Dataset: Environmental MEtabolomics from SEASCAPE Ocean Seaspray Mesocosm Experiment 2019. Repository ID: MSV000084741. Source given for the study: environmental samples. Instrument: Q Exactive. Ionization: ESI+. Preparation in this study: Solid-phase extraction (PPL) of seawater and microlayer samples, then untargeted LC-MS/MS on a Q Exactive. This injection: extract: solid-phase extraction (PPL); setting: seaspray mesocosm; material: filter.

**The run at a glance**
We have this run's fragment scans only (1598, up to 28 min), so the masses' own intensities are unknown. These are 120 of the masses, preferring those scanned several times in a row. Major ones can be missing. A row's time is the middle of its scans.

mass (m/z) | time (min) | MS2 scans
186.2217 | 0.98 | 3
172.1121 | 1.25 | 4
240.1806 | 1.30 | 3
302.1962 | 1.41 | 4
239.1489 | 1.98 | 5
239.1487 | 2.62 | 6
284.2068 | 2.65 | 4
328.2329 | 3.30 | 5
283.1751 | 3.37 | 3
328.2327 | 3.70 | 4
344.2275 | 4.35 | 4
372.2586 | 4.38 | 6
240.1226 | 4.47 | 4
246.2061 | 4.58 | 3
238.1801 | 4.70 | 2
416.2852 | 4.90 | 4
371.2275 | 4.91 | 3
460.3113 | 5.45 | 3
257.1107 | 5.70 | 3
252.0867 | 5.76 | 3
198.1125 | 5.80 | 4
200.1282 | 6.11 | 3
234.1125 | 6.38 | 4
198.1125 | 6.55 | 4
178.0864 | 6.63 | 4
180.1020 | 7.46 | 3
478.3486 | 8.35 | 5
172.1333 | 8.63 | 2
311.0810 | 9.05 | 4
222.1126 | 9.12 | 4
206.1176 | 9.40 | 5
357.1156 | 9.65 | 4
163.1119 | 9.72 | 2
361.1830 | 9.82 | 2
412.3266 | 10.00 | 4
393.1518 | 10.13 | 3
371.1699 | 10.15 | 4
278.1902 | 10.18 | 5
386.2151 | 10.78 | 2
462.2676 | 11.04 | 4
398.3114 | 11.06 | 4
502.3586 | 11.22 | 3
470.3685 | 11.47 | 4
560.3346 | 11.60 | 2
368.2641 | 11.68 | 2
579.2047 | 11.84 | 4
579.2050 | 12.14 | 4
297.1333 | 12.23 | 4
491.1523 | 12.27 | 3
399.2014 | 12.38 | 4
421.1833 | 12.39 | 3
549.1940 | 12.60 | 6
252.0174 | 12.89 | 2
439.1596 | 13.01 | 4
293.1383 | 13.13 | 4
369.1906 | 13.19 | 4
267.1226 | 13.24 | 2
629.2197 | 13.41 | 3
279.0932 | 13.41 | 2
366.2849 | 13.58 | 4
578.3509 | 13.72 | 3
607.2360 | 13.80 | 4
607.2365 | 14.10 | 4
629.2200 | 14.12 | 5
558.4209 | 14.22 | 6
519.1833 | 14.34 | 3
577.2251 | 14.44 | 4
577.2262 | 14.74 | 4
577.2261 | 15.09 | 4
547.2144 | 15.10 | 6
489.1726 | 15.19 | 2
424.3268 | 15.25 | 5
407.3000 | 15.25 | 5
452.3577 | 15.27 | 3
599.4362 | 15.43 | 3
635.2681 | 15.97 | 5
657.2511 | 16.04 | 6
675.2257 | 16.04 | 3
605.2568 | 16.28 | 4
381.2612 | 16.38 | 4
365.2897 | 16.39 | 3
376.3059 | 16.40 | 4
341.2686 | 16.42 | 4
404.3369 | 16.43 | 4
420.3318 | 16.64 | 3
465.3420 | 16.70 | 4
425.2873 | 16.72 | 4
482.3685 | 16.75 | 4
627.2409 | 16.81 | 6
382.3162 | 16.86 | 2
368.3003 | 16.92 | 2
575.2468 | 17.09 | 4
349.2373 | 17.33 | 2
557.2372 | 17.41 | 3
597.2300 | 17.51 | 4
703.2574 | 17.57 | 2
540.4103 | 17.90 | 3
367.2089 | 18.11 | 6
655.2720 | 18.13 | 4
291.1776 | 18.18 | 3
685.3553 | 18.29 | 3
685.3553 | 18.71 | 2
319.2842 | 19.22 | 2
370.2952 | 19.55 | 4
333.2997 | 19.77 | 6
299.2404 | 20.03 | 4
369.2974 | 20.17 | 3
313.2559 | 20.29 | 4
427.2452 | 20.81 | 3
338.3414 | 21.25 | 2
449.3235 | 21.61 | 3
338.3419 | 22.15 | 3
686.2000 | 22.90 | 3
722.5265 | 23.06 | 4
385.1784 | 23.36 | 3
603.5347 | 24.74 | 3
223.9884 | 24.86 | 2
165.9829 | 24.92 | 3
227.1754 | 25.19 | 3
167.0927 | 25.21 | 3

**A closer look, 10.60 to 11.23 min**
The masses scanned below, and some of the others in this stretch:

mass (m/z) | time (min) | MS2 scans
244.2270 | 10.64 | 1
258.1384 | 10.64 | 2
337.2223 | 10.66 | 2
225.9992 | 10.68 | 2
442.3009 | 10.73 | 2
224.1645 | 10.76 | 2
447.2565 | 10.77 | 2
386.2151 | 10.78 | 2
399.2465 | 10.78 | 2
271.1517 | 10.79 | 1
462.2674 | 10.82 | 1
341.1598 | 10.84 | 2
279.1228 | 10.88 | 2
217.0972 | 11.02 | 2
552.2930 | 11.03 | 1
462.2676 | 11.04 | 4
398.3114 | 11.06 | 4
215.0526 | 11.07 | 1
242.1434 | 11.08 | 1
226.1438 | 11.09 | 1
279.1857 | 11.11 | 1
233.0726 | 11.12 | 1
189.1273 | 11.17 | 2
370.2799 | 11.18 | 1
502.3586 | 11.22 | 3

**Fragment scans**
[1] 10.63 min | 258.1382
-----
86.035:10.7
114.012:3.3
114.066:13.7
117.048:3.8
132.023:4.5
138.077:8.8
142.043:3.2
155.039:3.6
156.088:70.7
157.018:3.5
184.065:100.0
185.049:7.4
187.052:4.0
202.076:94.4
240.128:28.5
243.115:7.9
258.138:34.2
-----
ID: Neutral formula C10H19N5OS ([M+H]+); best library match Terbutrynesulfoxide, SMILES CCNc1nc(NC(C)(C)C)nc(S(C)=O)n1.
Peak assignments: 114.066 C4H8N3O+ (loss of C6H12N2S); 132.023 C3H6N3OS+ (loss of C7H14N2); 138.077 C5H8N5+ (loss of C5H12OS); 142.043 C5H8N3S+ (loss of C5H12N2O); 155.039 C5H7N4S+ (loss of C5H13NO); 156.088 C5H10N5O+ (loss of C5H10S); 157.018 C4H5N4OS+ (loss of C6H15N); 184.065 C6H10N5S+ (loss of C4H10O); 185.049 C6H9N4OS+ (*c1nc(NCC)nc(S(C)=O)n1); 202.076 C6H12N5OS+ (*Nc1nc(NCC)nc(S(C)=O)n1); 240.128 C10H18N5S+ (loss of H2O); 258.138 C10H20N5OS+ precursor

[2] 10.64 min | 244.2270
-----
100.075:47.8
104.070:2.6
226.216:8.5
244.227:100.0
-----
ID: Ion C14H30NO2+, likely [M+H]+ of C14H29NO2; structure open.
Peak assignments: 100.075 C5H10NO+ (loss of C9H20O); 104.070 C4H10NO2+ (loss of C10H20); 226.216 C14H28NO+ (loss of H2O); 244.227 C14H30NO2+ precursor

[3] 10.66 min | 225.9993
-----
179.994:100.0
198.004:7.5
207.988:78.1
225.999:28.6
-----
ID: [M+H]+ of C9H7NO2S2, probably 2-(1,3-benzothiazol-2-ylsulfanyl)acetic acid, O=C(O)CSc1nc2ccccc2s1. Class: Benzothiazoles.
Peak assignments: 179.994 C8H6NS2+ (loss of CH2O2); 198.004 C8H8NOS2+ (loss of CO); 207.988 C9H6NOS2+ (loss of H2O); 225.999 C9H8NO2S2+ precursor
Chance of each structure for C9H7NO2S2 [M+H]+: 2-(1,3-benzothiazol-2-ylsulfanyl)acetic acid, O=C(O)CSc1nc2ccccc2s1 0.79; none of these 0.21

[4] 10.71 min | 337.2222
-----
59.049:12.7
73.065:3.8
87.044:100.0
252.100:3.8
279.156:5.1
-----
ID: Tentative formulas, best first: C16H33O7+, score 0.68. The first would be C16H32O7 as [M+H]+. Under C16H33O7+: assigned ions: 87.044 C4H7O2+, 59.049 C3H7O+.

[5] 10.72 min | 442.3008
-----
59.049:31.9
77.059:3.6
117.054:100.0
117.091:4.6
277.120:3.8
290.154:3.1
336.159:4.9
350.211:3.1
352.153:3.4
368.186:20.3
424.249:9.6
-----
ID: Ion formula probably C20H44NO9+.
Peak assignments: 59.049 C3H7O+; 117.054 C5H9O3+; 117.091 C6H13O2+

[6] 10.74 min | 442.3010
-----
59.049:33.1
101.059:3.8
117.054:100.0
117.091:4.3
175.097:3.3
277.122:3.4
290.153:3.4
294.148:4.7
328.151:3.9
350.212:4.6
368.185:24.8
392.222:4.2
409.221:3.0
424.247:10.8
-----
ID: Ion formula probably C20H44NO9+.
Peak assignments: 59.049 C3H7O+; 117.054 C5H9O3+; 117.091 C6H13O2+

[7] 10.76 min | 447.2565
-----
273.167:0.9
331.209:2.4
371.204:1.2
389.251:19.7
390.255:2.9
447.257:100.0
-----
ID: Ion C20H40NaO9+, likely [M+Na]+ of C20H40O9; structure open. Class: Carboxylic acids and derivatives.
Peak assignments: 273.167 C12H26NaO5+ (loss of C8H14O4); 331.209 C15H32NaO6+ (loss of C5H8O3); 371.204 C17H32NaO7+ (loss of C3H8O2); 389.251 C18H38NaO7+ (loss of C2H2O2); 447.257 C20H40NaO9+ precursor
Chance of each structure for C20H40O9 [M+Na]+: CC(O)COC(C)COC(C)COC(C)COC(C)COC(C)COCC(=O)O (in silico) 0.13; CC(CO)OCC(C)OCC(C)OCC(C)OCC(C)OCC(C)OCC(=O)O (in silico) 0.05; O=C(O)COCCCOCCCOCCCOCCCOCCCOCCCO (in silico) 0.03; none of these 0.79

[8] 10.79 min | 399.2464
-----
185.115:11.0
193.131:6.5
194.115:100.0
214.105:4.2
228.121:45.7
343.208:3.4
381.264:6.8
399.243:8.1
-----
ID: Tentative formulas, best first: C18H36N2NaO6+, score 0.10.

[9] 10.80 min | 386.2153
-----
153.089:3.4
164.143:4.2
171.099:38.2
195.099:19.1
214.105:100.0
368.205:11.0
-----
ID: Losses from the precursor: H2O to 368.205. Tentative formulas, best first: C17H33NNaO7+, score 0.47.

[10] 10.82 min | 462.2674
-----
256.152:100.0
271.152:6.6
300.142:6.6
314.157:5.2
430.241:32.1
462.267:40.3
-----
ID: Ion formula probably C20H41NNaO9+. Another ion of the same compound would help confirm this.
Peak assignments: 256.152 C11H23NNaO4+; 271.152 C12H24NaO5+ (loss of C8H17NO4); 300.142 C12H23NNaO6+ (loss of C8H18O3); 314.157 C13H25NNaO6+ (loss of C7H16O3); 430.241 C19H37NNaO8+ (loss of CH4O); 462.267 C20H41NNaO9+ precursor

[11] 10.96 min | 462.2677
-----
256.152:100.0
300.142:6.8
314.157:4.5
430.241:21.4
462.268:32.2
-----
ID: Ion formula probably C20H41NNaO9+. Another ion of the same compound would help confirm this.
Peak assignments: 256.152 C11H23NNaO4+; 300.142 C12H23NNaO6+ (loss of C8H18O3); 314.157 C13H25NNaO6+ (loss of C7H16O3); 430.241 C19H37NNaO8+ (loss of CH4O); 462.268 C20H41NNaO9+ precursor

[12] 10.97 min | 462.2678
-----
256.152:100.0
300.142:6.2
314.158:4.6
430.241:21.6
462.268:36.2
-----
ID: Ion formula probably C20H41NNaO9+. Another ion of the same compound would help confirm this.
Peak assignments: 256.152 C11H23NNaO4+; 300.142 C12H23NNaO6+ (loss of C8H18O3); 314.158 C13H25NNaO6+ (loss of C7H16O3); 430.241 C19H37NNaO8+ (loss of CH4O); 462.268 C20H41NNaO9+ precursor

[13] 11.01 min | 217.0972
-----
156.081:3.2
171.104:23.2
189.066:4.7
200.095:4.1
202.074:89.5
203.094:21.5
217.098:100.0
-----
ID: Ion C12H13N2O2+, likely [M+H]+ of C12H12N2O2; structure open.
Peak assignments: 189.066 C10H9N2O2+ (loss of C2H4); 202.074 C11H10N2O2+•; 217.098 C12H13N2O2+ precursor

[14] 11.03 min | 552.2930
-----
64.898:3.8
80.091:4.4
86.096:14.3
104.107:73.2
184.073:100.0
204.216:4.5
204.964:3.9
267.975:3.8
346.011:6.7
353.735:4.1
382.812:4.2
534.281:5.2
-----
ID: Tentative formulas, best first: C30H43NNaO7+, score 0.68. The first would be C30H43NO7 as [M+Na]+. Under C30H43NNaO7+: peaks explained: 534.281 C30H41NNaO6+, 104.107 C5H14NO+, 86.096 C5H12N+.

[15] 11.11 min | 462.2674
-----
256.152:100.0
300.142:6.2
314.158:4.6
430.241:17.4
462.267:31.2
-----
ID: Ion formula probably C20H41NNaO9+. Another ion of the same compound would help confirm this.
Peak assignments: 256.152 C11H23NNaO4+; 300.142 C12H23NNaO6+ (loss of C8H18O3); 314.158 C13H25NNaO6+ (loss of C7H16O3); 430.241 C19H37NNaO8+ (loss of CH4O); 462.267 C20H41NNaO9+ precursor

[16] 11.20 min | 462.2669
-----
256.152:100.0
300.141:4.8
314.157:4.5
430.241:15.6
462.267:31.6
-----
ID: Ion formula probably C20H41NNaO9+. Another ion of the same compound would help confirm this.
Peak assignments: 256.152 C11H23NNaO4+; 300.141 C12H23NNaO6+ (loss of C8H18O3); 314.157 C13H25NNaO6+ (loss of C7H16O3); 430.241 C19H37NNaO8+ (loss of CH4O); 462.267 C20H41NNaO9+ precursor

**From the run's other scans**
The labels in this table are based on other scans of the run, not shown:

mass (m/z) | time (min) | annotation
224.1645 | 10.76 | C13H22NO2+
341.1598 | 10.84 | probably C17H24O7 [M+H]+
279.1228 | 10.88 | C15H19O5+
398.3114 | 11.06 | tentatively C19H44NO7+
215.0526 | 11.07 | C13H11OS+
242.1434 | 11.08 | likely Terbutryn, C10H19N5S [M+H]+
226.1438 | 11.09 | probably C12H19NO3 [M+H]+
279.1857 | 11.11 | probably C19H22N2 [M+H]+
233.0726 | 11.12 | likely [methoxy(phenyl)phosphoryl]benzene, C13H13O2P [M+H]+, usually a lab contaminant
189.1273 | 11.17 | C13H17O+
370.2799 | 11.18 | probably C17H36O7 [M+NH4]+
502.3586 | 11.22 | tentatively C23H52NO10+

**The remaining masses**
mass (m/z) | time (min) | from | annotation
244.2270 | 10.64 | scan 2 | probably C14H29NO2 [M+H]+
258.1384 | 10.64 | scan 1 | putatively Terbutrynesulfoxide, C10H19N5OS [M+H]+
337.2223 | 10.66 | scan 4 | no label
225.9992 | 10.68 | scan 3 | likely 2-(1,3-benzothiazol-2-ylsulfanyl)acetic acid, C9H7NO2S2 [M+H]+, usually a lab contaminant
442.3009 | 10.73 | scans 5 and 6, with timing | probably [M+NH4]+ of the molecule that gives 447.2565 (C20H40O9)
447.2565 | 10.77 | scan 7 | probably C20H40O9 [M+Na]+
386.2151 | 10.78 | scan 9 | no label
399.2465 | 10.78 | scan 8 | no label
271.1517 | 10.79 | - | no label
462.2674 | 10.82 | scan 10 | tentatively C20H41NNaO9+
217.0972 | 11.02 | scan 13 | probably C12H12N2O2 [M+H]+
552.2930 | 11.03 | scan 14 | no label
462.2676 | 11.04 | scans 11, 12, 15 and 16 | tentatively C20H41NNaO9+

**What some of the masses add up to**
- At 10.77 min, 2 masses probably come from one molecule, C20H40O9: 447.2565 [M+Na]+ and 442.3009 [M+NH4]+.